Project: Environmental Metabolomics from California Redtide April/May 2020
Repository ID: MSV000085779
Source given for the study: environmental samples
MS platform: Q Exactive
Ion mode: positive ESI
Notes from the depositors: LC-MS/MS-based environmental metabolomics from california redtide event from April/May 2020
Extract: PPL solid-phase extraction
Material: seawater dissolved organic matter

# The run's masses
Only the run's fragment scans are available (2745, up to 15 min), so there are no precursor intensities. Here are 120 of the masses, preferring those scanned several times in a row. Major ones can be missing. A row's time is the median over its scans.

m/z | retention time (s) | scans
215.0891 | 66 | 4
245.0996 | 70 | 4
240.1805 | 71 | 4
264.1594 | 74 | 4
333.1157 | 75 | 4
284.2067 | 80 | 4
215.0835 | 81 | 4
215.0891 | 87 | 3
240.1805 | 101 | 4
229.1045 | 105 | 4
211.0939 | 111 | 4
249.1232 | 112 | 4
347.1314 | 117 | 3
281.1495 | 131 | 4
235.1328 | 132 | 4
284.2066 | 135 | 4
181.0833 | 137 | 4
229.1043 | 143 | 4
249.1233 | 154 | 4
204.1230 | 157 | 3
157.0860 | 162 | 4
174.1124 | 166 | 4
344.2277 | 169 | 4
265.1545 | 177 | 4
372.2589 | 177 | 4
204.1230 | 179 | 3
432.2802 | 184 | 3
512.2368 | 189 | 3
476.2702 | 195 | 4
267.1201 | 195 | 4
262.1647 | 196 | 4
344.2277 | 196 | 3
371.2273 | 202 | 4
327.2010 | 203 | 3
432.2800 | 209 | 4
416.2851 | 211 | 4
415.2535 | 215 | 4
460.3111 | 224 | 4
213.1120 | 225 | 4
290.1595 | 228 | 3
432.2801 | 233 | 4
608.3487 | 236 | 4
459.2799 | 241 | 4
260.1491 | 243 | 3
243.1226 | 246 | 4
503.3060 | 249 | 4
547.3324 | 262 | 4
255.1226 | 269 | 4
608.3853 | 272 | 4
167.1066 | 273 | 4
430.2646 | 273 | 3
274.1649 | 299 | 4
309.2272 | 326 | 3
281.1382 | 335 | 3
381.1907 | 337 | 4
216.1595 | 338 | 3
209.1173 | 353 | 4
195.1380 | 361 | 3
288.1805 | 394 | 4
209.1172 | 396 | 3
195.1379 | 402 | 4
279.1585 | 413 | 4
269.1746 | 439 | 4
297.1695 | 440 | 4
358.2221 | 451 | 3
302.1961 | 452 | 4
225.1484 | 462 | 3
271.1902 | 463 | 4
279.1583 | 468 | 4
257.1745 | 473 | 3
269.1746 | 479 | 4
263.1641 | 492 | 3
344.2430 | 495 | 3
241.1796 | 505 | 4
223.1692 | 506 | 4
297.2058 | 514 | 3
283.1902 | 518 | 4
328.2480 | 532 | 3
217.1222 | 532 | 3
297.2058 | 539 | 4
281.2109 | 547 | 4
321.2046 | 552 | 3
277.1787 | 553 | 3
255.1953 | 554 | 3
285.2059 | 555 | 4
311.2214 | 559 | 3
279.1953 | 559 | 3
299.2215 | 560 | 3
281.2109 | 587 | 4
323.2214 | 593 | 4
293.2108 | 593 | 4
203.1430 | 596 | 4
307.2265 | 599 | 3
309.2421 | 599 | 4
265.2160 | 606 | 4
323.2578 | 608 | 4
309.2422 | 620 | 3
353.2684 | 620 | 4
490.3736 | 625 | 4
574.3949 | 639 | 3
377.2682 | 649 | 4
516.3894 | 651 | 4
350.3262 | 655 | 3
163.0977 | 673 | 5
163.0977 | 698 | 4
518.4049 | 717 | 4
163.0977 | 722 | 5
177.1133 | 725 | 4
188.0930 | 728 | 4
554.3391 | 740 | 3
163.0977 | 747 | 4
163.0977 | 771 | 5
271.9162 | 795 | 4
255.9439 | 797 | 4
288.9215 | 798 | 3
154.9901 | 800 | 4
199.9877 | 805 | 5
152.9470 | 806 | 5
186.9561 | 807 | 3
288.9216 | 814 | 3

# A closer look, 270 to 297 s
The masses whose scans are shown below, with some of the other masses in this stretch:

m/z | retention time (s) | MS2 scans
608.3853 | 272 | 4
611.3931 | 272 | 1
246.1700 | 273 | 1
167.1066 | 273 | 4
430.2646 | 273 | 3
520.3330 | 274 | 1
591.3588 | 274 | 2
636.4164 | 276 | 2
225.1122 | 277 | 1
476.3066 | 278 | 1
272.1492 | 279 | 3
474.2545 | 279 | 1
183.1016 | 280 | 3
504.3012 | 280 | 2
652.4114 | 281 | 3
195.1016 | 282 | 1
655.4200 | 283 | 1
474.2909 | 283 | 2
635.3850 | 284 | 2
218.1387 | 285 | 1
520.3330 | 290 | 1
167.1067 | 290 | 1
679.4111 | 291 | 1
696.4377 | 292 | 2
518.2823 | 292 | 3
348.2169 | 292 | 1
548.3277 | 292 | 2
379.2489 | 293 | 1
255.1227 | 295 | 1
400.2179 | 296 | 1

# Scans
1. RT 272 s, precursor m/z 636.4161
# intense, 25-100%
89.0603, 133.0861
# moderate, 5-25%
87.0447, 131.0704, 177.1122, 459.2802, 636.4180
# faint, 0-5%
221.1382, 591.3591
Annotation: C28H62NO14+; most likely C28H58O14 as [M+NH4]+. No structure assigned.
Possible structures for C28H58O14 [M+NH4]+ (probability):
- CCOCCOCCOCCOCCOCCOCCOCCOCCOCCOCCOCCOCCOCCO (19%)
- OCCOCCOCCOCCOCCOCCOCCCCOCCOCCOCCOCCOCCOCCO (in silico) (13%)
- something else (68%)
Assigned peaks:
- 87.0447 = C4H7O2+
- 89.0603 = C4H9O2+
- 131.0704 = C6H11O3+
- 177.1122 = C8H17O4+
- 459.2802 = C20H43O11+
- 591.3591 = C26H55O14+ (C2H7N lost)
- 636.4180 = C28H62NO14+ (precursor)

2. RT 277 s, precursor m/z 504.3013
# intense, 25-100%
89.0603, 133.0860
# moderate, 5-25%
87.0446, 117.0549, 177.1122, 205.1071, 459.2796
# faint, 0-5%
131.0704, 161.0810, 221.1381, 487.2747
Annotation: C21H46NO12+; most likely C21H42O12 as [M+NH4]+. No structure assigned.
Possible structures for C21H42O12 [M+NH4]+ (probability):
- O=C(O)CCOCCOCCOCCOCCOCCOCCOCCOCCOCCO (15%)
- COC(=O)COCCOCCOCCOCCOCCOCCOCCOCCOCCO (7%)
- something else (78%)
Assigned peaks:
- 87.0446 = C4H7O2+
- 89.0603 = C4H9O2+
- 117.0549 = C5H9O3+
- 177.1122 = C8H17O4+
- 205.1071 = C9H17O5+

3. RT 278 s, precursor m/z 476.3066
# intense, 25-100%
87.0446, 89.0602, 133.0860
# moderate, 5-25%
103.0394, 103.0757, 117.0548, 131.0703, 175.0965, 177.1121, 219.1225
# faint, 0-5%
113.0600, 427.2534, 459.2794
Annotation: [M+NH4]+ of C20H42O11, probably decaethylene glycol, OCCOCCOCCOCCOCCOCCOCCOCCOCCOCCO.
Possible structures for C20H42O11 [M+NH4]+ (probability):
- decaethylene glycol, OCCOCCOCCOCCOCCOCCOCCOCCOCCOCCO (71%)
- COC(COCCOCCOCCOCCOCCOCCOCCOCCO)OC (3%)
- something else (26%)
Assigned peaks:
- 87.0446 = C4H7O2+
- 89.0602 = C4H9O2+
- 103.0394 = C4H7O3+
- 103.0757 = C5H11O2+
- 117.0548 = C5H9O3+
- 131.0703 = C6H11O3+
- 175.0965 = C8H15O4+
- 177.1121 = C8H17O4+
- 219.1225 = C10H19O5+

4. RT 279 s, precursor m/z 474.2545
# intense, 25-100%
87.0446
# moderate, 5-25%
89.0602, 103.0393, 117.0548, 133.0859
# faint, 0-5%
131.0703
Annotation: C19H40NO12+; most likely C19H36O12 as [M+NH4]+. No structure assigned.
Possible structures for C19H36O12 [M+NH4]+ (probability):
- COC(=O)COCCOCCOCCOCCOCCOCCOCCOCC(=O)O (46%)
- something else (54%)
Assigned peaks:
- 87.0446 = C4H7O2+
- 89.0602 = C4H9O2+
- 103.0393 = C4H7O3+
- 117.0548 = C5H9O3+

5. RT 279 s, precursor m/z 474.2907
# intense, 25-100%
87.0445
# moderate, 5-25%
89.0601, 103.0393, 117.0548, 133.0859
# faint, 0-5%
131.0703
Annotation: C20H44NO11+; most likely C20H40O11 as [M+NH4]+. No structure assigned.
Possible structures for C20H40O11 [M+NH4]+ (probability):
- CC(=O)OCCOCCOCCOCCOCCOCCOCCOCCOCCO (in silico) (23%)
- something else (77%)
Assigned peaks:
- 87.0445 = C4H7O2+
- 89.0601 = C4H9O2+
- 103.0393 = C4H7O3+
- 117.0548 = C5H9O3+

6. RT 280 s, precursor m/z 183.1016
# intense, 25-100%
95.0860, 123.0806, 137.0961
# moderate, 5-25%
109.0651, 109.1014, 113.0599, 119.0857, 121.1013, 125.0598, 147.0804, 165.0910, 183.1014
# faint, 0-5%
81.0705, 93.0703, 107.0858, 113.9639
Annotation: Ion formula C10H15O3+; adduct and structure open.
Assigned peaks:
- 95.0860 = C7H11+ (C3H4O3 lost)
- 109.0651 = C7H9O+ (C3H6O2 lost)
- 109.1014 = C8H13+ (C2H2O3 lost)
- 113.0599 = C6H9O2+ (C4H6O lost)
- 119.0857 = C9H11+ (CH2O2 + H2O lost)
- 125.0598 = C7H9O2+ (C3H6O lost)
- 147.0804 = C10H11O+ (2 H2O lost)
- 165.0910 = C10H13O2+ (H2O lost)
- 183.1014 = C10H15O3+ (precursor)

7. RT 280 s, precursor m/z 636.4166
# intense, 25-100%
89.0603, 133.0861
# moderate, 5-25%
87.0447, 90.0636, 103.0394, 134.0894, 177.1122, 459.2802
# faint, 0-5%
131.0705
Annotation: C28H62NO14+; most likely C28H58O14 as [M+NH4]+. No structure assigned.
Possible structures for C28H58O14 [M+NH4]+ (probability):
- CCOCCOCCOCCOCCOCCOCCOCCOCCOCCOCCOCCOCCOCCO (19%)
- OCCOCCOCCOCCOCCOCCOCCCCOCCOCCOCCOCCOCCOCCO (in silico) (13%)
- something else (68%)
Assigned peaks:
- 87.0447 = C4H7O2+
- 89.0603 = C4H9O2+
- 103.0394 = C4H7O3+
- 131.0705 = C6H11O3+
- 177.1122 = C8H17O4+
- 459.2802 = C20H43O11+

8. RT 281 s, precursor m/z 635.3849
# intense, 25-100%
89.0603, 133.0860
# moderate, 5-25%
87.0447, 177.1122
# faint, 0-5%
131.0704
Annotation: [M+H]+ of C28H58O15, probably HO-PEG14-OH, OCCOCCOCCOCCOCCOCCOCCOCCOCCOCCOCCOCCOCCOCCO. Class: Organooxygen compounds.
Possible structures for C28H58O15 [M+H]+ (probability):
- HO-PEG14-OH, OCCOCCOCCOCCOCCOCCOCCOCCOCCOCCOCCOCCOCCOCCO (83%)
- something else (17%)
Assigned peaks:
- 87.0447 = C4H7O2+
- 89.0603 = C4H9O2+
- 131.0704 = C6H11O3+
- 177.1122 = C8H17O4+

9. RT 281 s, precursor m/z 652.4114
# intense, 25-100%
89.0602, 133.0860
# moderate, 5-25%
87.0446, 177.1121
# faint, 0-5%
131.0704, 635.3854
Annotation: Comes out with scan 8, and the two masses fit one molecule, C28H58O15, as [M+H]+ there and [M+NH4]+ here. Level 3: C28H58O15 | [M+NH4]+ | HO-PEG14-OH or isomer | OCCOCCOCCOCCOCCOCCOCCOCCOCCOCCOCCOCCOCCOCCO.
Assigned peaks:
- 87.0446 = C4H7O2+
- 89.0602 = C4H9O2+
- 131.0704 = C6H11O3+
- 177.1121 = C8H17O4+
- 635.3854 = C28H59O15+ (NH3 lost)

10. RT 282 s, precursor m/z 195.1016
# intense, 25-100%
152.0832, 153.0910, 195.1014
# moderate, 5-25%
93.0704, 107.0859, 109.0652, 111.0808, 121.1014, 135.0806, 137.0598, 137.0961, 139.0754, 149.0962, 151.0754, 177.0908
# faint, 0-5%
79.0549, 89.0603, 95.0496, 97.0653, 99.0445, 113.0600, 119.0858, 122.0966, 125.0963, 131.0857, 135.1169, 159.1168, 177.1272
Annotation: Ion formula C11H15O3+; adduct and structure open.
Assigned peaks:
- 79.0549 = C6H7+
- 93.0704 = C7H9+
- 95.0496 = C6H7O+
- 97.0653 = C6H9O+ (C5H6O2 lost)
- 99.0445 = C5H7O2+ (C6H8O lost)
- 107.0859 = C8H11+ (C3H4O3 lost)
- 109.0652 = C7H9O+ (C4H6O2 lost)
- 111.0808 = C7H11O+ (C4H4O2 lost)
- 113.0600 = C6H9O2+ (C5H6O lost)
- 119.0858 = C9H11+ (C2H4O3 lost)
- 125.0963 = C8H13O+ (C3H2O2 lost)
- 131.0857 = C10H11+ (CH2O2 + H2O lost)
- 137.0598 = C8H9O2+ (C3H6O lost)
- 139.0754 = C8H11O2+ (C3H4O lost)
- 151.0754 = C9H11O2+ (C2H4O lost)
- 152.0832 = C9H12O2+•
- 153.0910 = C9H13O2+ (C2H2O lost)
- 177.0908 = C11H13O2+ (H2O lost)
- 195.1014 = C11H15O3+ (precursor)

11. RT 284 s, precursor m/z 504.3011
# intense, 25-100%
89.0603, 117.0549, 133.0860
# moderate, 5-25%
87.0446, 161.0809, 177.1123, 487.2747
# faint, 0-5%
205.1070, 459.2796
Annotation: Level 3: related to the [M+NH4]+ ion of undecaethylene glycol, OCCOCCOCCOCCOCCOCCOCCOCCOCCOCCOCCO, with -CH4 (-16.0313 Da). Formula C21H42O12, [M+NH4]+. Treat the relationship as a lead only.
Assigned peaks:
- 87.0446 = C4H7O2+
- 89.0603 = C4H9O2+
- 117.0549 = C5H9O3+
- 161.0809 = C7H13O4+
- 177.1123 = C8H17O4+
- 205.1070 = C9H17O5+

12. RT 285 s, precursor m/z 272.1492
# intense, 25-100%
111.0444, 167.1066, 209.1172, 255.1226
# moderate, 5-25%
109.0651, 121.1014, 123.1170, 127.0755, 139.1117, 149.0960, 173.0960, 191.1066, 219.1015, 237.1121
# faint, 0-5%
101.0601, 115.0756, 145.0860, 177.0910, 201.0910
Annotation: C13H22NO5+; most likely C13H18O5 as [M+NH4]+. No structure assigned.
Assigned peaks:
- 109.0651 = C7H9O+
- 111.0444 = C6H7O2+
- 123.1170 = C9H15+
- 127.0755 = C7H11O2+
- 139.1117 = C9H15O+
- 167.1066 = C10H15O2+
- 173.0960 = C12H13O+
- 191.1066 = C12H15O2+
- 201.0910 = C13H13O2+
- 209.1172 = C12H17O3+ (CH5NO2 lost)
- 219.1015 = C13H15O3+ (2 H2O + NH3 lost)
- 237.1121 = C13H17O4+ (H2O + NH3 lost)
- 255.1226 = C13H19O5+ (NH3 lost)

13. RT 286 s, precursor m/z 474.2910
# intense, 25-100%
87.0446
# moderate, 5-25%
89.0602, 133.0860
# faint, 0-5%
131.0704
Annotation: C20H44NO11+; most likely C20H40O11 as [M+NH4]+. No structure assigned.
Possible structures for C20H40O11 [M+NH4]+ (probability):
- CC(=O)OCCOCCOCCOCCOCCOCCOCCOCCOCCO (in silico) (23%)
- something else (77%)
Assigned peaks:
- 87.0446 = C4H7O2+
- 89.0602 = C4H9O2+

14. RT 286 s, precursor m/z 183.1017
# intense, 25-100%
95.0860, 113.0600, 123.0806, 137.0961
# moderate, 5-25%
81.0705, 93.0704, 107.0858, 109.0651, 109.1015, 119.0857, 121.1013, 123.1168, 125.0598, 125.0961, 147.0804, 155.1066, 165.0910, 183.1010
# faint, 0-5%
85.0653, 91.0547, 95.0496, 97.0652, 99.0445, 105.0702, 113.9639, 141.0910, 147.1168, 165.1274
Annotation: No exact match. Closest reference: a known compound, COc1ccc(OC)c(CCN)c1 ([M+H]+ 182.1176), shifted by +0.9840 (+O -HN). Formula C10H14O3, [M+H]+. The scaffold is a hypothesis.
Assigned peaks:
- 81.0705 = C6H9+
- 91.0547 = C7H7+ (C3H8O3 lost)
- 93.0704 = C7H9+ (C3H6O3 lost)
- 95.0860 = C7H11+ (C3H4O3 lost)
- 97.0652 = C6H9O+ (C4H6O2 lost)
- 105.0702 = C8H9+ (C2H6O3 lost)
- 107.0858 = C8H11+ (C2H4O3 lost)
- 109.0651 = C7H9O+ (C3H6O2 lost)
- 109.1015 = C8H13+ (C2H2O3 lost)
- 113.0600 = C6H9O2+ (C4H6O lost)
- 119.0857 = C9H11+ (CH2O2 + H2O lost)
- 125.0598 = C7H9O2+ (C3H6O lost)
- 125.0961 = C8H13O+ (C2H2O2 lost)
- 141.0910 = C8H13O2+ (C2H2O lost)
- 147.0804 = C10H11O+ (2 H2O lost)
- 165.0910 = C10H13O2+ (H2O lost)
- 183.1010 = C10H15O3+ (precursor)

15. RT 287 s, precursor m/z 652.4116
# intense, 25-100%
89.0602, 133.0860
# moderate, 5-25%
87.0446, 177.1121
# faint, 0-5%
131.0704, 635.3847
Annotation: Elutes with scan 8, and together they fit one molecule, C28H58O15, as [M+H]+ there and [M+NH4]+ here. [M+NH4]+ of C28H58O15. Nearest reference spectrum HO-PEG14-OH, OCCOCCOCCOCCOCCOCCOCCOCCOCCOCCOCCOCCOCCOCCO; the fit is partial, so an isomer is as likely.
Assigned peaks:
- 87.0446 = C4H7O2+
- 89.0602 = C4H9O2+
- 131.0704 = C6H11O3+
- 177.1121 = C8H17O4+

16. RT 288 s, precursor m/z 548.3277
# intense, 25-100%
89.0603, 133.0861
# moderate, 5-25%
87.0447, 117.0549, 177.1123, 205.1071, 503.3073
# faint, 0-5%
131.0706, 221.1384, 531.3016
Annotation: C23H50NO13+; most likely C23H46O13 as [M+NH4]+. No structure assigned. Class: Carboxylic acids and derivatives.
Possible structures for C23H46O13 [M+NH4]+ (probability):
- O=C(O)CCOCCOCCOCCOCCOCCOCCOCCOCCOCCOCCO (20%)
- COC(=O)COCCOCCOCCOCCOCCOCCOCCOCCOCCOCCO (12%)
- O=COCCOCCOCCOCCOCCOCCOCCOCCOCCOCCOCCO (in silico) (11%)
- something else (57%)
Assigned peaks:
- 87.0447 = C4H7O2+
- 89.0603 = C4H9O2+
- 117.0549 = C5H9O3+
- 177.1123 = C8H17O4+
- 205.1071 = C9H17O5+
- 503.3073 = C22H47O12+ (CH3NO lost)

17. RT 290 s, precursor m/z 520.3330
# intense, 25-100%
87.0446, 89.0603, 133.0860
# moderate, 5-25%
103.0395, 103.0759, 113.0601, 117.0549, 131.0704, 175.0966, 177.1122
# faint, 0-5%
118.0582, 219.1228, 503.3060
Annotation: Formula C22H46O12, ion [M+NH4]+. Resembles undecaethylene glycol (OCCOCCOCCOCCOCCOCCOCCOCCOCCOCCOCCO) but not peak for peak; possibly an isomer.
Assigned peaks:
- 87.0446 = C4H7O2+
- 89.0603 = C4H9O2+
- 131.0704 = C6H11O3+
- 175.0966 = C8H15O4+
- 177.1122 = C8H17O4+

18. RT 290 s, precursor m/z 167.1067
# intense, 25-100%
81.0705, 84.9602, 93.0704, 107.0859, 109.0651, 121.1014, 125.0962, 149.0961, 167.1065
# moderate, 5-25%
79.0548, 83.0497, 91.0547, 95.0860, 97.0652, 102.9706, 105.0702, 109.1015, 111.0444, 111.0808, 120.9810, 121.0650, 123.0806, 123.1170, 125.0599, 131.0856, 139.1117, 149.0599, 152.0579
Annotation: Ion formula C10H15O2+; adduct and structure open.
Assigned peaks:
- 79.0548 = C6H7+ (C4H8O2 lost)
- 81.0705 = C6H9+ (C4H6O2 lost)
- 83.0497 = C5H7O+ (C5H8O lost)
- 91.0547 = C7H7+ (C3H8O2 lost)
- 93.0704 = C7H9+ (C3H6O2 lost)
- 95.0860 = C7H11+ (C3H4O2 lost)
- 97.0652 = C6H9O+ (C4H6O lost)
- 105.0702 = C8H9+ (C2H6O2 lost)
- 107.0859 = C8H11+ (C2H4O2 lost)
- 109.0651 = C7H9O+ (C3H6O lost)
- 109.1015 = C8H13+ (C2H2O2 lost)
- 111.0444 = C6H7O2+ (C4H8 lost)
- 111.0808 = C7H11O+ (C3H4O lost)
- 121.0650 = C8H9O+ (C2H6O lost)
- 123.1170 = C9H15+ (CO2 lost)
- 125.0599 = C7H9O2+ (C3H6 lost)
- 125.0962 = C8H13O+ (C2H2O lost)
- 131.0856 = C10H11+ (2 H2O lost)
- 139.1117 = C9H15O+ (CO lost)
- 167.1065 = C10H15O2+ (precursor)

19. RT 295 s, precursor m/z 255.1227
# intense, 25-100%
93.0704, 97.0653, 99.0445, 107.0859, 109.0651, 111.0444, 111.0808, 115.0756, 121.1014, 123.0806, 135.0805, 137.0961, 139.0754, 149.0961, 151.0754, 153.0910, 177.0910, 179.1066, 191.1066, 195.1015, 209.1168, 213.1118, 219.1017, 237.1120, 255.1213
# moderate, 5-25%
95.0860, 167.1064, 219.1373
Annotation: Ion formula C13H19O5+; adduct and structure open.
Assigned peaks:
- 93.0704 = C7H9+
- 95.0860 = C7H11+
- 97.0653 = C6H9O+
- 99.0445 = C5H7O2+
- 107.0859 = C8H11+
- 109.0651 = C7H9O+
- 111.0444 = C6H7O2+
- 111.0808 = C7H11O+
- 115.0756 = C6H11O2+
- 139.0754 = C8H11O2+
- 151.0754 = C9H11O2+
- 153.0910 = C9H13O2+
- 167.1064 = C10H15O2+ (C3H4O3 lost)
- 177.0910 = C11H13O2+ (C2H6O3 lost)
- 179.1066 = C11H15O2+ (C2H4O3 lost)
- 191.1066 = C12H15O2+ (CH2O2 + H2O lost)
- 195.1015 = C11H15O3+ (C2H4O2 lost)
- 213.1118 = C11H17O4+ (C2H2O lost)
- 219.1017 = C13H15O3+ (2 H2O lost)
- 237.1120 = C13H17O4+ (H2O lost)
- 255.1213 = C13H19O5+ (precursor)

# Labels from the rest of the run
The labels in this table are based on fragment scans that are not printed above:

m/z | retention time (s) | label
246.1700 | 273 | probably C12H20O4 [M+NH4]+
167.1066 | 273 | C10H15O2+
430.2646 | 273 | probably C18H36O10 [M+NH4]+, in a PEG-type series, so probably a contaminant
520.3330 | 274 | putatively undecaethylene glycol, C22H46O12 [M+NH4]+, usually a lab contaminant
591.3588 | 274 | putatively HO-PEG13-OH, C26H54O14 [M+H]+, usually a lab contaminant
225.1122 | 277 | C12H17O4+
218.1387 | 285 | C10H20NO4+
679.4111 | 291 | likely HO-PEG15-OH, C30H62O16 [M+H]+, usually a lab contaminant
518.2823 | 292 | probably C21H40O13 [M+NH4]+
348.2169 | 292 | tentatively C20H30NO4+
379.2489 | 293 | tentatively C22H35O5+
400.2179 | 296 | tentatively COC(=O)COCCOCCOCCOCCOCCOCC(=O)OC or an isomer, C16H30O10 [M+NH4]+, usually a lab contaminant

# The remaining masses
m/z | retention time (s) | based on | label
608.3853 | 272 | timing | probably [M+NH4]+ of the molecule that gives 591.3588 (putatively HO-PEG13-OH), usually a lab contaminant
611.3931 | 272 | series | probably an ethoxylated polymer, one of a series with steps of C2H4O
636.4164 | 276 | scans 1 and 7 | probably C28H58O14 [M+NH4]+, in a PEG-type series, so probably a contaminant
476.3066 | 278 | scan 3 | likely decaethylene glycol, C20H42O11 [M+NH4]+, usually a lab contaminant
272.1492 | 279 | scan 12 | probably C13H18O5 [M+NH4]+
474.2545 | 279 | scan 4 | probably C19H36O12 [M+NH4]+
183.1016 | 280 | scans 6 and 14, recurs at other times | probably C10H14O3 [M+H]+ (perhaps background, or a peak's tail)
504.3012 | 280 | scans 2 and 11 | probably C21H42O12 [M+NH4]+, in a PEG-type series, so probably a contaminant
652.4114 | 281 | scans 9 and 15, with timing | probably [M+NH4]+ of the molecule that gives 635.3850 (likely HO-PEG14-OH), usually a lab contaminant
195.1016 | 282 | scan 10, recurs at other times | C11H15O3+ (perhaps background, or a peak's tail)
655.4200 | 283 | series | probably an ethoxylated polymer, one of a series with steps of C2H4O
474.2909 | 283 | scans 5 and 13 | probably C20H40O11 [M+NH4]+, in a PEG-type series, so probably a contaminant
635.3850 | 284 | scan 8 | likely HO-PEG14-OH, C28H58O15 [M+H]+, usually a lab contaminant
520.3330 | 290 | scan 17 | tentatively undecaethylene glycol or an isomer, C22H46O12 [M+NH4]+, usually a lab contaminant
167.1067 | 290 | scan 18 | C10H15O2+
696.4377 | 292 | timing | probably [M+NH4]+ of the molecule that gives 679.4111 (likely HO-PEG15-OH), usually a lab contaminant
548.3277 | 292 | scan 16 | probably C23H46O13 [M+NH4]+, in a PEG-type series, so probably a contaminant
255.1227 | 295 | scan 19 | C13H19O5+

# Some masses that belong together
- At 274 s, 2 masses probably come from one molecule, putatively HO-PEG13-OH (C26H54O14), usually a lab contaminant: 591.3588 [M+H]+ and 608.3853 [M+NH4]+.
- At 284 s, 2 masses probably come from one molecule, likely HO-PEG14-OH (C28H58O15), usually a lab contaminant: 635.3850 [M+H]+ and 652.4114 [M+NH4]+.
- At 291 s, 2 masses probably come from one molecule, likely HO-PEG15-OH (C30H62O16), usually a lab contaminant: 679.4111 [M+H]+ and 696.4377 [M+NH4]+.